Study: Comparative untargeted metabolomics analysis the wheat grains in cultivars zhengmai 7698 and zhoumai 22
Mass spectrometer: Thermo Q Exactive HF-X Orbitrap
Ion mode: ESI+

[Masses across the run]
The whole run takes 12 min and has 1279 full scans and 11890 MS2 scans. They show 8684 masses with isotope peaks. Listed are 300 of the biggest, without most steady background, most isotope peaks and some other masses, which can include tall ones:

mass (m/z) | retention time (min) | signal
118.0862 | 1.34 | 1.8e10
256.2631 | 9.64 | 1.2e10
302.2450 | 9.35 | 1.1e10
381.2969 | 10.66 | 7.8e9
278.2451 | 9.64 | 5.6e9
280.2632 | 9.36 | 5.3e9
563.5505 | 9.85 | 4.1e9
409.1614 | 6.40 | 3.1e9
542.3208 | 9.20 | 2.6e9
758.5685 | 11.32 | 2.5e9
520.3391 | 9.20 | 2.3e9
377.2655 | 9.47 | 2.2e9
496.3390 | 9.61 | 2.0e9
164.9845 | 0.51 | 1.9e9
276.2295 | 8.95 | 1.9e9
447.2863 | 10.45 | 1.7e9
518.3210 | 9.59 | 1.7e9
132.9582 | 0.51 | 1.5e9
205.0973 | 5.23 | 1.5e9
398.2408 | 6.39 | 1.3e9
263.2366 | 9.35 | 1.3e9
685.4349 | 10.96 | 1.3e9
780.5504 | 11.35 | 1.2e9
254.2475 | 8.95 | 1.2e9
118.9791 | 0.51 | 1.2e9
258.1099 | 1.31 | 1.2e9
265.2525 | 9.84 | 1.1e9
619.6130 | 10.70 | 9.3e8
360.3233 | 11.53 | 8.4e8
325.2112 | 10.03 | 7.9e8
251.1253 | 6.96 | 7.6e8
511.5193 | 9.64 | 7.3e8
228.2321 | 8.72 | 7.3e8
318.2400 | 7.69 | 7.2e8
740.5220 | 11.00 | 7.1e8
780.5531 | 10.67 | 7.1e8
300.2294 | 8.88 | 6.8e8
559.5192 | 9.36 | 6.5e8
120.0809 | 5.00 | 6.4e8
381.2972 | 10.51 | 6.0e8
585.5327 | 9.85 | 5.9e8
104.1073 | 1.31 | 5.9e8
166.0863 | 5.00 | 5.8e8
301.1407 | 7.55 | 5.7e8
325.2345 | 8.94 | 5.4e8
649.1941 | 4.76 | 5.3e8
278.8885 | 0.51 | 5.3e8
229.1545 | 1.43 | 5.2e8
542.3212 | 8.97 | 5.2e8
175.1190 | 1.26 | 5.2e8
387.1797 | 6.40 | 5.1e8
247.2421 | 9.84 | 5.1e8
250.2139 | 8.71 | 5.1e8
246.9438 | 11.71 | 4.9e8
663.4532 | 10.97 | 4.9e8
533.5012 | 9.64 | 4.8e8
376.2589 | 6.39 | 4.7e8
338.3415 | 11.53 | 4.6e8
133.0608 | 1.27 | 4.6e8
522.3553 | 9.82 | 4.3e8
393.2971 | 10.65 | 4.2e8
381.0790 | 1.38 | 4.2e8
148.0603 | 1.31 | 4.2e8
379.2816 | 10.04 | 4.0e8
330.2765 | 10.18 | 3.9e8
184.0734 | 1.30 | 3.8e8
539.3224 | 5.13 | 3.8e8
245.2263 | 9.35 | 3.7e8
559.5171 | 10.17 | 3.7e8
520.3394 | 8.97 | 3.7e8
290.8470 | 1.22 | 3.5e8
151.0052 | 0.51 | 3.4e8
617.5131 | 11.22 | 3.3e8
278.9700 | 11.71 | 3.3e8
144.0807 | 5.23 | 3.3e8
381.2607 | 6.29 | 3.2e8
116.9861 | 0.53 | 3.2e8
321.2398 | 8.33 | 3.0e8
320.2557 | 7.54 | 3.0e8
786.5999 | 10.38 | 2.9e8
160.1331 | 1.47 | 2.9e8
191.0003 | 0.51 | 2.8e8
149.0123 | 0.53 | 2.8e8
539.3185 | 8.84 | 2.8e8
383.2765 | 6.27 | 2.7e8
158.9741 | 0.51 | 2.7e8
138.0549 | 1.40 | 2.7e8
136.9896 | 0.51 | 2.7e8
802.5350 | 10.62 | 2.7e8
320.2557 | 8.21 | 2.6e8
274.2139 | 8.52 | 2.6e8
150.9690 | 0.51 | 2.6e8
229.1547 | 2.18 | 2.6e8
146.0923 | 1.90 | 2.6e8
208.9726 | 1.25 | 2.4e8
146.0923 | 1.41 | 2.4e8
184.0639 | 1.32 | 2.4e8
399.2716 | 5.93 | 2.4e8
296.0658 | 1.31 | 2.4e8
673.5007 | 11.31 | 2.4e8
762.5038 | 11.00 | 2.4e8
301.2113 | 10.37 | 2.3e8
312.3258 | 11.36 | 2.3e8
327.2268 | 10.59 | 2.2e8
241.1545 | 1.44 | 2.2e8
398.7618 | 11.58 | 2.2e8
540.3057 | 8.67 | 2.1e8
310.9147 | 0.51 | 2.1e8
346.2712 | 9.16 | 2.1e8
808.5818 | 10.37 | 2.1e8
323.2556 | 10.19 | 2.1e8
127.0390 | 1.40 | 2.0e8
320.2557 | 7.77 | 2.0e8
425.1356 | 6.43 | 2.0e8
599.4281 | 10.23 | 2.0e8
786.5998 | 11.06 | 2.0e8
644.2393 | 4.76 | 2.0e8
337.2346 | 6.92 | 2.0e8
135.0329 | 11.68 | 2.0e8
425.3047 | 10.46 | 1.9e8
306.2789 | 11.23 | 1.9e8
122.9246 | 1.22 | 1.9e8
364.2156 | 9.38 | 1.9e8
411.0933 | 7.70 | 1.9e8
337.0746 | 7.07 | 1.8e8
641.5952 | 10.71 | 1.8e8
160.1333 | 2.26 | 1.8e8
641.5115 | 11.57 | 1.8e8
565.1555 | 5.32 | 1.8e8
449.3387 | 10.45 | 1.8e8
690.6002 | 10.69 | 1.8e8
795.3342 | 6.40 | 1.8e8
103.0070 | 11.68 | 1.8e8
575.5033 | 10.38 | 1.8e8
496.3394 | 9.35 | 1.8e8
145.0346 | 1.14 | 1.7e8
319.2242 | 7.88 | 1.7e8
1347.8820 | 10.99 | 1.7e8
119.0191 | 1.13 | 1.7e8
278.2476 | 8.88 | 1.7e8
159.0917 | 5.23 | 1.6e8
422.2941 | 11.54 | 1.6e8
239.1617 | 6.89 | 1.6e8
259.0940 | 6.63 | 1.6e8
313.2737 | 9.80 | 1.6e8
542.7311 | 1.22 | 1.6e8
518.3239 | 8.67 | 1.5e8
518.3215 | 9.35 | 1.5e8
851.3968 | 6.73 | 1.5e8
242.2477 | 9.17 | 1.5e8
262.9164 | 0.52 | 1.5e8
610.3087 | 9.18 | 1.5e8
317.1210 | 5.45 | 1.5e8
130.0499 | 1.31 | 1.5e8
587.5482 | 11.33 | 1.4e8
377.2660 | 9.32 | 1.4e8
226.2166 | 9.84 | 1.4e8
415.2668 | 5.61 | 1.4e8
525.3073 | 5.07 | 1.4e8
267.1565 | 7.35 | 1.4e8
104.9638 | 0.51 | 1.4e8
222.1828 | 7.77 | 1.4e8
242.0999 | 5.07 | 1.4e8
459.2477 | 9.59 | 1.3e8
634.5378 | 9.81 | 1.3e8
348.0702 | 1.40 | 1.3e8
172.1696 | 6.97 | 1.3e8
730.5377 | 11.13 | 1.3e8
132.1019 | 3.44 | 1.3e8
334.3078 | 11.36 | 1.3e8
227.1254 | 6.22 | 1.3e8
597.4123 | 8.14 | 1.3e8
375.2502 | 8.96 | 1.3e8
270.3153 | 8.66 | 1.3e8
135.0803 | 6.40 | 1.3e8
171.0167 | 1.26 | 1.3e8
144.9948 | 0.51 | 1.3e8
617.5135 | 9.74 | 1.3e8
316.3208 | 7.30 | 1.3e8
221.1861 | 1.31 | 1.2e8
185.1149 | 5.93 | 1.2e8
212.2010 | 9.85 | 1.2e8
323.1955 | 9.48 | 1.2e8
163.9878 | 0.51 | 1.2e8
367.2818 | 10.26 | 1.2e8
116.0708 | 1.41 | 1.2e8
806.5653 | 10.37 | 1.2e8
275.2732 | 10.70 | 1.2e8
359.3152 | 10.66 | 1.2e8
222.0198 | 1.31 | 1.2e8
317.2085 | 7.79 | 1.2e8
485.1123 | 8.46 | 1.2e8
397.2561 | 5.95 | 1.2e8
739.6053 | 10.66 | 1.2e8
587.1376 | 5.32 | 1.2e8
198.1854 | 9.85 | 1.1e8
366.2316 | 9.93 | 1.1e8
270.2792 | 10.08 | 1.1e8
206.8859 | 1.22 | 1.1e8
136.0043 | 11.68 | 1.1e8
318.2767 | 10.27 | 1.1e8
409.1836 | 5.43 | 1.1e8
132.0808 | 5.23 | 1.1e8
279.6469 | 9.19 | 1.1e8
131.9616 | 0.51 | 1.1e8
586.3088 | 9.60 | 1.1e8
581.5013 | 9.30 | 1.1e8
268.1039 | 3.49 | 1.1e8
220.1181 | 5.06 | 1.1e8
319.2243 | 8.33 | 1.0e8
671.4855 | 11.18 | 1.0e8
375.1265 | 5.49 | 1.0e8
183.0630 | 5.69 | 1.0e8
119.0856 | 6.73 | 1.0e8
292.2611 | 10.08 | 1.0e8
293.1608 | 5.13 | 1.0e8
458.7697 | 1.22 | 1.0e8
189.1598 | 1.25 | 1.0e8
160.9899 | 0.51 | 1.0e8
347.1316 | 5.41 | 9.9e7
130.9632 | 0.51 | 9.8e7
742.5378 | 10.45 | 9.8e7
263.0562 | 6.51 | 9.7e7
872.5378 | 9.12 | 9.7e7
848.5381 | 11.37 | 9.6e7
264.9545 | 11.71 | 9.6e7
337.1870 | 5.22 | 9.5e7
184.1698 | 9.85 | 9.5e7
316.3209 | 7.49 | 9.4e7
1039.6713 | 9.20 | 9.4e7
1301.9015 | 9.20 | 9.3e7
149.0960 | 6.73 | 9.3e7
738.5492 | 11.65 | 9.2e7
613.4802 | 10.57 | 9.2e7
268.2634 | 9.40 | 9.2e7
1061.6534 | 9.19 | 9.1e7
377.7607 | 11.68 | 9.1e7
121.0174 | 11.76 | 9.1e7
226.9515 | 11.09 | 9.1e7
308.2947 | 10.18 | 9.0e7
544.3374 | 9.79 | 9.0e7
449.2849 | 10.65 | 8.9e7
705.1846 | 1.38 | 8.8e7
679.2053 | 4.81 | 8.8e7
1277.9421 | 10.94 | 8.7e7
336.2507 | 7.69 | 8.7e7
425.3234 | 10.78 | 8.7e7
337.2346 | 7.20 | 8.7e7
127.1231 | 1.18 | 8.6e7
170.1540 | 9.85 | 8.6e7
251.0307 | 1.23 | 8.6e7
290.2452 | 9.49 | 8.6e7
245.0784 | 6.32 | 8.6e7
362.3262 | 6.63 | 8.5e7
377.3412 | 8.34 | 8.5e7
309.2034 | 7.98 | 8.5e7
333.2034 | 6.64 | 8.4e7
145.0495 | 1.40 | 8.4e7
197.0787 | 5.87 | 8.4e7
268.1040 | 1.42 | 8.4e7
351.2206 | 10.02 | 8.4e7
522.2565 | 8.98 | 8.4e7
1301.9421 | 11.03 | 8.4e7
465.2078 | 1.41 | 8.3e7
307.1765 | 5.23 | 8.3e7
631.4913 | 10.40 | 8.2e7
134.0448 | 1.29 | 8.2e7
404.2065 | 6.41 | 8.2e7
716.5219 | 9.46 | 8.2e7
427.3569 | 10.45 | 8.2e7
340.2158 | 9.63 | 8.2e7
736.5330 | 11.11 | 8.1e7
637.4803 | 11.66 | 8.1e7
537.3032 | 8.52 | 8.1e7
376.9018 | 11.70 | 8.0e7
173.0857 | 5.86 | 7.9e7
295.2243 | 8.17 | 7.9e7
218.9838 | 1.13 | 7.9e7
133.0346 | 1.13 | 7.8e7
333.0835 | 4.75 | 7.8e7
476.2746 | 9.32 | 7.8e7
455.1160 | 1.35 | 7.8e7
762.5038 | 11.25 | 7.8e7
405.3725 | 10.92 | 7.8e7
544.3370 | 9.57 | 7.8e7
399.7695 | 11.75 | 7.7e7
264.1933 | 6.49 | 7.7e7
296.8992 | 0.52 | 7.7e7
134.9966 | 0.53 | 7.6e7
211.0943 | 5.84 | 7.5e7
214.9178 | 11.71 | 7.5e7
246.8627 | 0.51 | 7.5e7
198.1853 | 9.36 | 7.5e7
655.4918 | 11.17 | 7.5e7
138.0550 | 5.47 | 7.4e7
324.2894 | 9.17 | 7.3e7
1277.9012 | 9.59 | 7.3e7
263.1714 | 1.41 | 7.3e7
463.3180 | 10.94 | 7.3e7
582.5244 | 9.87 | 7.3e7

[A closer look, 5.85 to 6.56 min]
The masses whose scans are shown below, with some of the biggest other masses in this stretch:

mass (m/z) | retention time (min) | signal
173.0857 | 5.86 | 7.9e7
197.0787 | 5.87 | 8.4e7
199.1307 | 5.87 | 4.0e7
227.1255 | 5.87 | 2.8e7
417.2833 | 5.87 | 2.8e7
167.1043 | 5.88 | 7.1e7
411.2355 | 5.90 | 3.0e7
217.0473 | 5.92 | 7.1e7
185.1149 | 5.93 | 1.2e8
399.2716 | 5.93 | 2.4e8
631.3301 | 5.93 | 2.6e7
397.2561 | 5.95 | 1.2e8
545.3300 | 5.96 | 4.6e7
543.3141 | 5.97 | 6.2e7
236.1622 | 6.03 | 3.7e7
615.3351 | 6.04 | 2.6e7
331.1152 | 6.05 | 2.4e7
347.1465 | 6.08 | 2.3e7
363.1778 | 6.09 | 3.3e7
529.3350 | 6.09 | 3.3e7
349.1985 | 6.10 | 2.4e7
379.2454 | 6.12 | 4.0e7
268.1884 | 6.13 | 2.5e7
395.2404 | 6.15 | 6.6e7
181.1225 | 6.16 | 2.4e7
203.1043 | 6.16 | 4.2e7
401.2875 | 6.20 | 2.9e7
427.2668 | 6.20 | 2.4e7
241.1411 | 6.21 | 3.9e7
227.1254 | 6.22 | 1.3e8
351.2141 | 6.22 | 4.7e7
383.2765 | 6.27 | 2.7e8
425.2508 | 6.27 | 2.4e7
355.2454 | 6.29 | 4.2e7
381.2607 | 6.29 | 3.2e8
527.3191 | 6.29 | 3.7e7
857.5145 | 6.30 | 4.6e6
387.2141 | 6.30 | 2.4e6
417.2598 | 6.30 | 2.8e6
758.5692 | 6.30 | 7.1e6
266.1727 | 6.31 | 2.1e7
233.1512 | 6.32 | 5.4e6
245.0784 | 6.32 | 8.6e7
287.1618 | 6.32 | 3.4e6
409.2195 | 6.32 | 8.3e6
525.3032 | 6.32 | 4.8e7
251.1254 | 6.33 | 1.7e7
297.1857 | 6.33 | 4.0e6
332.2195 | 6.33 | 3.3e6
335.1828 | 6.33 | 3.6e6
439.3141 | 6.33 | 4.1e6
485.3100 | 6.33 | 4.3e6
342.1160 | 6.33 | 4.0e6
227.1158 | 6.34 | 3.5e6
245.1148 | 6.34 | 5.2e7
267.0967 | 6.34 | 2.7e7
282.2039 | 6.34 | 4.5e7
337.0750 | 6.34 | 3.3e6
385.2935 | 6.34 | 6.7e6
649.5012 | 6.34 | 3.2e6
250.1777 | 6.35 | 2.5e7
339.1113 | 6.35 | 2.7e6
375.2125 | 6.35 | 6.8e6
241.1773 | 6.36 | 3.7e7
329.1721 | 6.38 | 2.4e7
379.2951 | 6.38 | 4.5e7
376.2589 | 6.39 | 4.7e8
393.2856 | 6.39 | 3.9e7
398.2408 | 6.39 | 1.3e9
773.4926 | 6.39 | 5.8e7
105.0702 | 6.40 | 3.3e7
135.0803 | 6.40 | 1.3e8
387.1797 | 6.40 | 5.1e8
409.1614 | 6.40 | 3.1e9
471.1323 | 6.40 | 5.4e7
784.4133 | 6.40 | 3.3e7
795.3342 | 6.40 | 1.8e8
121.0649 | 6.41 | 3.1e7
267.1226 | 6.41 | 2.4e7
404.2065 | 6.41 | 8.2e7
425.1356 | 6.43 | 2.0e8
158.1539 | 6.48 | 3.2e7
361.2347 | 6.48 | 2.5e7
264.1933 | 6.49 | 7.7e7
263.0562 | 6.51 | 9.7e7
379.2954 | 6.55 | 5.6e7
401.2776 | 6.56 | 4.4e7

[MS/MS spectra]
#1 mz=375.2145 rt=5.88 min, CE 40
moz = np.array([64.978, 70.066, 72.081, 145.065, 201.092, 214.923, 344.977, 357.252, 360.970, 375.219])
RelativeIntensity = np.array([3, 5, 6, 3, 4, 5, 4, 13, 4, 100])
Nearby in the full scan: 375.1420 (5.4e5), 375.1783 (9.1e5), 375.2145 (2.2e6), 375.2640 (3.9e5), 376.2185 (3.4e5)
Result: By mass alone: 72.081 C4H10N+, 70.066 C4H8N+. Possible markers: 70.066 (proline immonium). The spectrum may be mixed.

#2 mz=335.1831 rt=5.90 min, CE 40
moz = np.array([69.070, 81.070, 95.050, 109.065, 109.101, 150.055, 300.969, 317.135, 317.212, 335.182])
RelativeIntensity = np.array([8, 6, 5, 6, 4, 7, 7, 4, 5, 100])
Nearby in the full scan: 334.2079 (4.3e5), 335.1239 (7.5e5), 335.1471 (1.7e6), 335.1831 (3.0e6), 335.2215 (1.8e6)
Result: By mass alone: 109.101 C8H13+, 109.065 C7H9O+, 95.050 C6H7O+, 81.070 C6H9+, 69.070 C5H9+. The spectrum may be mixed.

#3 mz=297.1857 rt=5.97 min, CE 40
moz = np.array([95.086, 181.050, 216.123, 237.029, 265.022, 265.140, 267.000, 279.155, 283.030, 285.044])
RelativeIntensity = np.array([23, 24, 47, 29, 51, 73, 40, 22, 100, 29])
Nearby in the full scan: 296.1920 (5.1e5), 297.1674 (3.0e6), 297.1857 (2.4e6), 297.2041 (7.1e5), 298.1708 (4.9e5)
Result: By mass alone: 95.086 C7H11+. The spectrum may be mixed.

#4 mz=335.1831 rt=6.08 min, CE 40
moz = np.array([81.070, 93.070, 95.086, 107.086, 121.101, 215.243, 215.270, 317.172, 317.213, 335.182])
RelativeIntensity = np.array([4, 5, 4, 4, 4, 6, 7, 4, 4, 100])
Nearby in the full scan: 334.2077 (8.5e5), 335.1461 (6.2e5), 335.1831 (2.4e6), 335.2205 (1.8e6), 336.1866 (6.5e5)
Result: Losses from the precursor: H2O to 317.172. By mass alone: 121.101 C9H13+, 107.086 C8H11+, 95.086 C7H11+, 93.070 C7H9+, 81.070 C6H9+. The spectrum may be mixed.

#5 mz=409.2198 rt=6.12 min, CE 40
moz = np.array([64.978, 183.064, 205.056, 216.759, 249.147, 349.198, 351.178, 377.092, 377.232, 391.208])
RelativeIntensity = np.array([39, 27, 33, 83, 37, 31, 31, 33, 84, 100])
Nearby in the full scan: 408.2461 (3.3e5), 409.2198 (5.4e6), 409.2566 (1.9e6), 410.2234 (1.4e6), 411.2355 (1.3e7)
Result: Losses from the precursor: C2H4O2 to 349.198.

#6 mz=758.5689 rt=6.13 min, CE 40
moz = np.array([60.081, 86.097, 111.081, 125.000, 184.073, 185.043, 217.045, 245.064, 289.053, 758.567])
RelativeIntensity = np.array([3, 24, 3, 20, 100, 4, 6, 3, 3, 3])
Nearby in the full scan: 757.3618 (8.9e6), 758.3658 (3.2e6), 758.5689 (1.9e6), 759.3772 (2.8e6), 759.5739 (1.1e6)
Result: [M+H]+ of PC 34:2, C42H80NO8P.
Annotated peaks:
  86.097 C5H12N+
  125.000 C2H6O4P+
  184.073 C5H15NO4P+
  758.567 precursor

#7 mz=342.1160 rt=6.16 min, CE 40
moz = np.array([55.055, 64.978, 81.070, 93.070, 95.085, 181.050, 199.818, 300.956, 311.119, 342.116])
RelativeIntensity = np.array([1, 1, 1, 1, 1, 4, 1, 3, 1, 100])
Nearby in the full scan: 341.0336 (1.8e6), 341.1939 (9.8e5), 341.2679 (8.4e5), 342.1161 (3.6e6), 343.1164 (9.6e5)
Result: By mass alone: 95.085 C7H11+, 93.070 C7H9+, 81.070 C6H9+, 55.055 C4H7+.

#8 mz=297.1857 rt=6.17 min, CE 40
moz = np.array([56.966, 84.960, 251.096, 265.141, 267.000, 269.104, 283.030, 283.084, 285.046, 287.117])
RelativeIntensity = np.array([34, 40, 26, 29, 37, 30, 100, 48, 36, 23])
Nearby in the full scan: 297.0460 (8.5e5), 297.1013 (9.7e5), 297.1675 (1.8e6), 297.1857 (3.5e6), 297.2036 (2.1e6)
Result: Ion formula probably C20H25O2+. The call may need more than this one scan. Some main peaks are unassigned, so the spectrum may be mixed. The spectrum may be mixed.

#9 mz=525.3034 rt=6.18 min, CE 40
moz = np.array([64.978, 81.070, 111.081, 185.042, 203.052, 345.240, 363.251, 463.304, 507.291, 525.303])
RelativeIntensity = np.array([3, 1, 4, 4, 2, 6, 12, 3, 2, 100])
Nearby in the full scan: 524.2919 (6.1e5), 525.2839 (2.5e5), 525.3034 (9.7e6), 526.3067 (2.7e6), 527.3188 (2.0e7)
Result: Ion C26H46NaO9+, likely [M+Na]+ of C26H46O9; structure open.
Annotated peaks:
  81.070 C6H9+
  111.081 C7H11O+
  185.042 C6H10NaO5+
  203.052 C6H12NaO6+
  345.240 C20H34NaO3+
  363.251 C20H36NaO4+
  463.304 C25H44NaO6+ (loss of CH2O3)
  525.303 precursor

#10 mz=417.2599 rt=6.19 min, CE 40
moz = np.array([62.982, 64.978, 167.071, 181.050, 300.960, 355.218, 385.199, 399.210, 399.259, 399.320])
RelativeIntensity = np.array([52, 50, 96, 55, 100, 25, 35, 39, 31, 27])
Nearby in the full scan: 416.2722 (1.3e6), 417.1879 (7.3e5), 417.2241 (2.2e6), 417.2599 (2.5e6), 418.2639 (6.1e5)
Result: Unknown. The spectrum may be mixed.

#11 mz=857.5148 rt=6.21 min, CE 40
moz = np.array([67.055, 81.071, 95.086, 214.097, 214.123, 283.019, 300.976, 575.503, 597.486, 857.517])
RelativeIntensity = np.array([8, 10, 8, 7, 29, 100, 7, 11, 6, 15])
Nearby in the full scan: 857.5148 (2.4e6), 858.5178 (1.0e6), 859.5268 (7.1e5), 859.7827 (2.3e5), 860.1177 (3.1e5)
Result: Ion C43H79NaO13P+, likely [M+Na]+ of C43H79O13P; structure open. Class: Glycerophospholipids.
Annotated peaks:
  67.055 C5H7+
  81.071 C6H9+
  95.086 C7H11+
  283.019 C6H13NaO9P+
  300.976 C10H6O9P+
  857.517 precursor

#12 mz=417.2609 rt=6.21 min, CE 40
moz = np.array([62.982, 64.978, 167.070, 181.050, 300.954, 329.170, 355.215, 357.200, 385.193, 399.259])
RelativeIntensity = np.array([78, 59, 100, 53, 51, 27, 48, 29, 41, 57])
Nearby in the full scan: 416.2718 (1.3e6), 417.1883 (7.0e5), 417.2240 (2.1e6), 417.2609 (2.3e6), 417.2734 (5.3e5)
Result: Unassigned. The spectrum may be mixed.

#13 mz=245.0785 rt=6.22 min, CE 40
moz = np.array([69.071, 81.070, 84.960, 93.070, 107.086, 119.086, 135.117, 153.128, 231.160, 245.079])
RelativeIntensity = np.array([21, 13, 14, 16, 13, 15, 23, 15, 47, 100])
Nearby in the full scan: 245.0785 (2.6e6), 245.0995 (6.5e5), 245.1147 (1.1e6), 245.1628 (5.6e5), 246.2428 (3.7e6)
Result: Ion formula probably C12H14NaO4+. May be an in-source fragment. The spectrum may be mixed.
Annotated peaks:
  69.071 C5H9+
  81.070 C6H9+
  93.070 C7H9+
  107.086 C8H11+
  119.086 C9H11+
  245.079 precursor

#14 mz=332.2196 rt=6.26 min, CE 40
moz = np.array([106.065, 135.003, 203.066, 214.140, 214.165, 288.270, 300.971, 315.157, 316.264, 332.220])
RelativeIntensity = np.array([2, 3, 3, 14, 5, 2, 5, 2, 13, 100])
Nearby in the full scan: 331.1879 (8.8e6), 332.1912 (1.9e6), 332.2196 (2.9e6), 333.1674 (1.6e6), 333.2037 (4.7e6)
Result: Ion formula probably C18H31NNaO3+. This ion alone may not settle the call.

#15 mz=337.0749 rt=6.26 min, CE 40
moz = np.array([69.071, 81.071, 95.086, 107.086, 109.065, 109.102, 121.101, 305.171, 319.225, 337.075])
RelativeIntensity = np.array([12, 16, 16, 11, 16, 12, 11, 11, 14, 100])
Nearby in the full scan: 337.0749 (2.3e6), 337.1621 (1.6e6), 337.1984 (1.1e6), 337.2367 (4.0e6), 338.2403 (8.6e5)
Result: By mass alone: 121.101 C9H13+, 109.102 C8H13+, 109.065 C7H9O+, 107.086 C8H11+, 95.086 C7H11+, 81.071 C6H9+, 69.071 C5H9+. Formula candidates: C10H18NaO11+ 0.18; C16H17O6S+ 0.12. The spectrum may be mixed.

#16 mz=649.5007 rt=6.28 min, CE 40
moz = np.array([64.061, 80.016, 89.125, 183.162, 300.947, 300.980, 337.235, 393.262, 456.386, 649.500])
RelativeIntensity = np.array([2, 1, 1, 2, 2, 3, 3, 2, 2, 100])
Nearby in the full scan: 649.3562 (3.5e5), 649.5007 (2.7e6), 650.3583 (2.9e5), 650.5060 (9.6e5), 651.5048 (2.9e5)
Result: The ion is C37H70NaO7+. A better scan would help confirm this.

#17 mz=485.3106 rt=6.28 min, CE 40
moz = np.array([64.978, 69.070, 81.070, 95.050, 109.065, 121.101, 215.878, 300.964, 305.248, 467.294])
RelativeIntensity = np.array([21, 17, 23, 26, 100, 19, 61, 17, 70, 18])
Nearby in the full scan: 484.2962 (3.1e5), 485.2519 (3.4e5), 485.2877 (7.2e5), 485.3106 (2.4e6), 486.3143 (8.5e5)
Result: Losses from the precursor: C6H12O6 to 305.248. By mass alone: 121.101 C9H13+, 109.065 C7H9O+, 95.050 C6H7O+, 81.070 C6H9+, 69.070 C5H9+.

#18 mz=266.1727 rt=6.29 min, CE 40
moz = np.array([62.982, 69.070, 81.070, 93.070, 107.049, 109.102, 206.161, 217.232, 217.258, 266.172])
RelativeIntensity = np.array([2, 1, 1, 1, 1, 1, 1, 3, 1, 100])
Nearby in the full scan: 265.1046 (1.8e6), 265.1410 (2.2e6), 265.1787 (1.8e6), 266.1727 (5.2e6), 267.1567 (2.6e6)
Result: Ion C13H25NNaO3+, likely [M+Na]+ of C13H25NO3; structure open. Class: Fatty Acyls. This ion alone may not settle the call.
Annotated peaks:
  69.070 C5H9+
  81.070 C6H9+
  93.070 C7H9+
  107.049 C7H7O+
  109.102 C8H13+
  266.172 precursor

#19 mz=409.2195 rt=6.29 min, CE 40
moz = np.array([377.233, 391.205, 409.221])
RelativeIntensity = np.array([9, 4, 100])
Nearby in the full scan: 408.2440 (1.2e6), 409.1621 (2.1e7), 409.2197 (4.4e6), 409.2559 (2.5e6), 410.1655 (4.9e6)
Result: The ion is C20H34NaO7+. A better scan would help confirm this. The spectrum may be mixed.

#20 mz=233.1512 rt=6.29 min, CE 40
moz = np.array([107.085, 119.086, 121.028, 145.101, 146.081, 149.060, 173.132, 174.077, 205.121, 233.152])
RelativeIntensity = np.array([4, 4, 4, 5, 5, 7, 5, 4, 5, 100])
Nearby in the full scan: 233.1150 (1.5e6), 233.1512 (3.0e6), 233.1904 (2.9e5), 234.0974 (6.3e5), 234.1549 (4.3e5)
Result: Losses from the precursor: C2H4 to 205.121, C3H9N to 174.077. By mass alone: 146.081 C6H12NO3+, 107.085 C8H11+.

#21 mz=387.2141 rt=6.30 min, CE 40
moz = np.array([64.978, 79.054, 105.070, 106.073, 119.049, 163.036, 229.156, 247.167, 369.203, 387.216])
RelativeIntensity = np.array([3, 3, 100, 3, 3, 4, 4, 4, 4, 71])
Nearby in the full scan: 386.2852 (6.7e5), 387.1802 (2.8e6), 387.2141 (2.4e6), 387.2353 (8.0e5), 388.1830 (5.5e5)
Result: Ion C21H32NaO5+, likely [M+Na]+ of C21H32O5; structure open.
Annotated peaks:
  105.070 C8H9+
  163.036 C7H8NaO3+
  387.216 precursor

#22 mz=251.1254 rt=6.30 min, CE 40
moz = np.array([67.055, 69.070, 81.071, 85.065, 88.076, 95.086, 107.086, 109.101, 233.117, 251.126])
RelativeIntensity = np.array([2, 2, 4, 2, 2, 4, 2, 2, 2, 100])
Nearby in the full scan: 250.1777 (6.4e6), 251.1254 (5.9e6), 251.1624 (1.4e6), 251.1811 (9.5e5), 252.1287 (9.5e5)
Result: Ion C12H20NaO4+, likely [M+Na]+ of C12H20O4; structure open. Class: Fatty Acyls. A better scan would help confirm this.
Annotated peaks:
  67.055 C5H7+
  69.070 C5H9+
  81.071 C6H9+
  85.065 C5H9O+
  95.086 C7H11+
  107.086 C8H11+
  109.101 C8H13+
  251.126 precursor

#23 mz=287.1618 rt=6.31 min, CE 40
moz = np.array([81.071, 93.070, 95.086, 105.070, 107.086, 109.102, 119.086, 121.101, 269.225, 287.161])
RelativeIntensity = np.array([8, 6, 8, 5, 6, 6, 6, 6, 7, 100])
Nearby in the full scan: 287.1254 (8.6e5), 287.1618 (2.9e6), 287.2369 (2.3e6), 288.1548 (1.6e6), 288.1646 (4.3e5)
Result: Ion C16H24NaO3+, likely [M+Na]+ of C16H24O3; structure open.
Annotated peaks:
  81.071 C6H9+
  93.070 C7H9+
  95.086 C7H11+
  105.070 C8H9+
  107.086 C8H11+
  109.102 C8H13+
  119.086 C9H11+
  121.101 C9H13+
  287.161 precursor

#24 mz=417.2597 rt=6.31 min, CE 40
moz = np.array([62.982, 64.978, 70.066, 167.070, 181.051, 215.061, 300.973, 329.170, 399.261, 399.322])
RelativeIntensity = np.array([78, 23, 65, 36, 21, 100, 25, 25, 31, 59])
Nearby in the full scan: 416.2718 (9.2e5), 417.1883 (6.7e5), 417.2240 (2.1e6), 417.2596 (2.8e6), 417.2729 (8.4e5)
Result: By mass alone: 70.066 C4H8N+. Possible markers: 70.066 (proline immonium). The spectrum may be mixed.

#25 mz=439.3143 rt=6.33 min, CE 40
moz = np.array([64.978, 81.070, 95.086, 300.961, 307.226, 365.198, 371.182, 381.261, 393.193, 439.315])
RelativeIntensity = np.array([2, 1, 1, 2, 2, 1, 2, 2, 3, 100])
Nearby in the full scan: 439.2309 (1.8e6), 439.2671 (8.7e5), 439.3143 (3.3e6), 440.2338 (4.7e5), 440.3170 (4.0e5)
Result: By mass alone: 95.086 C7H11+, 81.070 C6H9+.

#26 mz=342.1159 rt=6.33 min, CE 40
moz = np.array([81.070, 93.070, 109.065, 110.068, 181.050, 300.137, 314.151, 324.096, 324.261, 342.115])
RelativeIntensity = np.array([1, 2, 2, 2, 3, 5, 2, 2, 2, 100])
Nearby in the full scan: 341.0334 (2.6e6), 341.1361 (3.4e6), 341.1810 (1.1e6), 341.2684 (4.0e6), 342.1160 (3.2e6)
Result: By mass alone: 93.070 C7H9+, 81.070 C6H9+.

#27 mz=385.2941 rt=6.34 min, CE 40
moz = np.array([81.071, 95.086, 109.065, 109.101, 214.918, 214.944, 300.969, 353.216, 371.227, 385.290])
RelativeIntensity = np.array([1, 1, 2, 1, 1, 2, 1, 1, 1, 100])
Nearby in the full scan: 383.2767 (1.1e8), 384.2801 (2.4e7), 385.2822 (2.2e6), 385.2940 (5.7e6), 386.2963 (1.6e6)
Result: By mass alone: 109.101 C8H13+, 109.065 C7H9O+, 95.086 C7H11+, 81.071 C6H9+.

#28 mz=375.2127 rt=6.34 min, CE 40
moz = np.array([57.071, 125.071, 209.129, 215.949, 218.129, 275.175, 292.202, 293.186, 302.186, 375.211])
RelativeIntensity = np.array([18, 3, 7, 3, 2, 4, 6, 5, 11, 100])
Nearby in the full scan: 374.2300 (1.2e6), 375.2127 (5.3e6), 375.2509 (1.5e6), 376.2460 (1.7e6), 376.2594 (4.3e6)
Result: By mass alone: 57.071 C4H9+.

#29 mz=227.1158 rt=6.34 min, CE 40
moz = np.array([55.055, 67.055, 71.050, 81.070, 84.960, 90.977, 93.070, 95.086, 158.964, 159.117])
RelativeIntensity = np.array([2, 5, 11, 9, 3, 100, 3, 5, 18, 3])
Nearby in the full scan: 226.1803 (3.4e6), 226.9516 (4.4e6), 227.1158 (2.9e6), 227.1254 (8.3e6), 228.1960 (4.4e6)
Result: Ion formula probably C12H16N2NaO+. This ion alone may not settle the call. Some main peaks are unassigned, so the spectrum may be mixed. The spectrum may be mixed.

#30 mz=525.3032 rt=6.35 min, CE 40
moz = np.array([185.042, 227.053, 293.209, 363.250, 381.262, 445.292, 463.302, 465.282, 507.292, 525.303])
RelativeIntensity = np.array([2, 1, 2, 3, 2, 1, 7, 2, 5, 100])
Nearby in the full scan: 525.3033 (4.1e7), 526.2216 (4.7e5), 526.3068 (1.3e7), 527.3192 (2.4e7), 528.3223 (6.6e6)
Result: Ion C26H46NaO9+, likely [M+Na]+ of C26H46O9; structure open.
Annotated peaks:
  185.042 C6H10NaO5+
  227.053 C8H12NaO6+
  293.209 C16H30NaO3+
  381.262 C20H38NaO5+
  445.292 C25H42NaO5+ (loss of CH4O4)
  465.282 C24H42NaO7+ (loss of C2H4O2)
  507.292 C26H44NaO8+ (loss of H2O)
  525.303 precursor

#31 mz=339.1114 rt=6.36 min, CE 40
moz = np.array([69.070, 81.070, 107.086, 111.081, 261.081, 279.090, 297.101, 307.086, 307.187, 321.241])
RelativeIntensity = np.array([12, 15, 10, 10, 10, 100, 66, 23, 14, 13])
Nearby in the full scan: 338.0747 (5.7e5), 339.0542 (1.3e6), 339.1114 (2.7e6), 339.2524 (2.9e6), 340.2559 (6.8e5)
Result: Losses from the precursor: C2H2O to 297.101, C2H4O2 to 279.090. Formula candidates: C13H23O8S+ 0.85. If right, neutral C13H22O8S, [M+H]+. Under C13H23O8S+: assigned ions: 307.086 C12H19O7S+, 297.101 C11H21O7S+, 279.090 C11H19O6S+, 261.081 C11H17O5S+, 111.081 C7H11O+, 107.086 C8H11+, 81.070 C6H9+, 69.070 C5H9+. The spectrum may be mixed.

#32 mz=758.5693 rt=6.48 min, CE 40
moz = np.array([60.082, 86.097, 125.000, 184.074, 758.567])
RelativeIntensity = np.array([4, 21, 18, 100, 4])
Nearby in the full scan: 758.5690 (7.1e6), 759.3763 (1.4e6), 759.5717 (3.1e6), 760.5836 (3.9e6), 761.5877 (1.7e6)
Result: [M+H]+ of PC 34:2, C42H80NO8P (rule-based lipid annotation).
Annotated peaks:
  86.097 C5H12N+
  125.000 C2H6O4P+
  184.074 C5H15NO4P+
  758.567 precursor

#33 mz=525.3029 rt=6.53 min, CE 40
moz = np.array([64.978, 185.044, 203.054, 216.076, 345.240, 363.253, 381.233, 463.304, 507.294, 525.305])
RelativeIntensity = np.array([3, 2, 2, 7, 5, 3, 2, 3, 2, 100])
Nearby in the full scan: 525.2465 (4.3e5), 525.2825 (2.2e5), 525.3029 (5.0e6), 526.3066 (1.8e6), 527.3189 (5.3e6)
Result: Ion C26H46NaO9+, likely [M+Na]+ of C26H46O9; structure open.
Annotated peaks:
  203.054 C6H12NaO6+
  345.240 C20H34NaO3+
  363.253 C22H35O4+
  463.304 C25H44NaO6+ (loss of CH2O3)
  507.294 C26H44NaO8+ (loss of H2O)
  525.305 precursor

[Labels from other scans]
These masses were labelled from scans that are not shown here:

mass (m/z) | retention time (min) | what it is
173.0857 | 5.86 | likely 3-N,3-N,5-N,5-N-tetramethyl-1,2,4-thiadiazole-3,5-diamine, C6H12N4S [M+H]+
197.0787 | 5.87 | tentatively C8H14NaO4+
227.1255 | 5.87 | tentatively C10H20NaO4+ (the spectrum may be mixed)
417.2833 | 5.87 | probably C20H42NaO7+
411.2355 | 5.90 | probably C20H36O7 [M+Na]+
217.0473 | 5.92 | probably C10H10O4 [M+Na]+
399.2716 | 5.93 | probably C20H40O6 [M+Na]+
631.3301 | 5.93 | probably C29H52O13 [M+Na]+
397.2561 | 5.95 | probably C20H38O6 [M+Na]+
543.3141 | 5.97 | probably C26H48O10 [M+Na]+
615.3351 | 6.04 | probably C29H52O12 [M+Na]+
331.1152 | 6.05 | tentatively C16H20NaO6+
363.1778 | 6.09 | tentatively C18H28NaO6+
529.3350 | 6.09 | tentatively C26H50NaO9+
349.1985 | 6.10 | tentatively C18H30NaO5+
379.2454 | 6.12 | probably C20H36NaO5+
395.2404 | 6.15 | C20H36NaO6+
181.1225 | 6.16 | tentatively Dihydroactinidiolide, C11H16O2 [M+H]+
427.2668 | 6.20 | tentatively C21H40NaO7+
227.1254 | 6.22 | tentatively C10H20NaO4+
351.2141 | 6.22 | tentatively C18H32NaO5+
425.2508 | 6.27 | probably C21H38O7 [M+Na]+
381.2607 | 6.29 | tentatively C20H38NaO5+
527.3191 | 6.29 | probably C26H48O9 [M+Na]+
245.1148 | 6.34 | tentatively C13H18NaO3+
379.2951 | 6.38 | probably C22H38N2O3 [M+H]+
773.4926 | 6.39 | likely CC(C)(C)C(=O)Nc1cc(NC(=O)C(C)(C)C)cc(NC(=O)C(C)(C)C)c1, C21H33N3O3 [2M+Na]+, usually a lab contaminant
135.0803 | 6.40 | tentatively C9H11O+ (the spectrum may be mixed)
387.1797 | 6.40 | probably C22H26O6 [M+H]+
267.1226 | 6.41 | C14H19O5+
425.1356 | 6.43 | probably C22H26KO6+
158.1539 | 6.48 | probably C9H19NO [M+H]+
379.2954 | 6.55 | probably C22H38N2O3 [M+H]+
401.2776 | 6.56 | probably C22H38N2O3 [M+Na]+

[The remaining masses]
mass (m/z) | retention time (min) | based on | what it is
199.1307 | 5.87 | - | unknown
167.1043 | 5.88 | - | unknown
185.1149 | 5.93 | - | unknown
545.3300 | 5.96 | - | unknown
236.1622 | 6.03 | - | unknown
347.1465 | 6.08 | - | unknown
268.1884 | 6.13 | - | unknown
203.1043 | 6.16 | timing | probably [M+Na]+ of the molecule that gives 181.1225 (tentatively Dihydroactinidiolide)
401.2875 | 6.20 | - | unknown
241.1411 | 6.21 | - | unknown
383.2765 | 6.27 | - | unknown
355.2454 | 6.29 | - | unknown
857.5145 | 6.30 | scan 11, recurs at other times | probably C43H79O13P [M+Na]+ (perhaps background, or a peak's tail)
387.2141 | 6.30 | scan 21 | probably C21H32O5 [M+Na]+
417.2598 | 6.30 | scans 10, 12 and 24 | unknown
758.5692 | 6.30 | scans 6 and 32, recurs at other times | PC 34:2, C42H80NO8P [M+H]+ (perhaps background, or a peak's tail)
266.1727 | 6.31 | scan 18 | probably C13H25NO3 [M+Na]+
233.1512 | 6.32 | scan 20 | unknown
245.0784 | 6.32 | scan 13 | tentatively C12H14NaO4+ (the spectrum may be mixed)
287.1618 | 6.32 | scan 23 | probably C16H24O3 [M+Na]+
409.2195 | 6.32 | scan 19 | probably C20H34NaO7+ (the spectrum may be mixed)
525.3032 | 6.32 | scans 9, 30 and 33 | probably C26H46O9 [M+Na]+
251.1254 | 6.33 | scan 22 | probably C12H20O4 [M+Na]+
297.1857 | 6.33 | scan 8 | tentatively C20H25O2+ (the spectrum may be mixed)
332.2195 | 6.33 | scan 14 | tentatively C18H31NNaO3+
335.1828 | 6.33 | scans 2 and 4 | unknown
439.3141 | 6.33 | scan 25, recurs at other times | unknown (perhaps background, or a peak's tail)
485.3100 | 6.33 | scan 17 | unknown
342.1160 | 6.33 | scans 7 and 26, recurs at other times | unknown (perhaps background, or a peak's tail)
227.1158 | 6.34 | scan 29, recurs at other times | tentatively C12H16N2NaO+ (the spectrum may be mixed) (perhaps background, or a peak's tail)
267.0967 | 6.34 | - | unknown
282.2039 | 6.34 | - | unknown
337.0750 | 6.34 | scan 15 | unknown
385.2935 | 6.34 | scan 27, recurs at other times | unknown (perhaps background, or a peak's tail)
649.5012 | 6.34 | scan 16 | probably C37H70NaO7+
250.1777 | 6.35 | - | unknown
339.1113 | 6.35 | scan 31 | unknown
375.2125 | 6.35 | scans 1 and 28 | unknown
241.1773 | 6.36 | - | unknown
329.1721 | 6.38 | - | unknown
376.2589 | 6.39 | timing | probably [M+H]+ of the molecule that gives 773.4926 (C21H33N3O3), usually a lab contaminant
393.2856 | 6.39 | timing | probably [M+NH4]+ of the molecule that gives 773.4926 (C21H33N3O3), usually a lab contaminant
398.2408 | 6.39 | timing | probably [M+Na]+ of the molecule that gives 773.4926 (C21H33N3O3), usually a lab contaminant
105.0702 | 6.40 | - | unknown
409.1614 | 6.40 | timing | probably [M+Na]+ of the molecule that gives 387.1797 (C22H26O6)
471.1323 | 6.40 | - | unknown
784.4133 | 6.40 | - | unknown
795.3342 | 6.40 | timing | probably [2M+Na]+ of the molecule that gives 387.1797 (C22H26O6)
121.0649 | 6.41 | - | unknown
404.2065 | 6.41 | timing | probably [M+NH4]+ of the molecule that gives 387.1797 (C22H26O6)
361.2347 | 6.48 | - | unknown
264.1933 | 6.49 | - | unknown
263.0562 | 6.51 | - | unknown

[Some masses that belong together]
- At 6.16 min, 2 masses probably come from one molecule, tentatively Dihydroactinidiolide (C11H16O2): 181.1225 [M+H]+ and 203.1043 [M+Na]+.
- At 6.39 min, 4 masses probably come from one molecule, likely CC(C)(C)C(=O)Nc1cc(NC(=O)C(C)(C)C)cc(NC(=O)C(C)(C)C)c1 (C21H33N3O3), usually a lab contaminant: 773.4926 [2M+Na]+, 376.2589 [M+H]+, 398.2408 [M+Na]+ and 393.2856 [M+NH4]+.
- At 6.40 min, 4 masses probably come from one molecule, C22H26O6: 387.1797 [M+H]+, 409.1614 [M+Na]+, 404.2065 [M+NH4]+ and 795.3342 [2M+Na]+.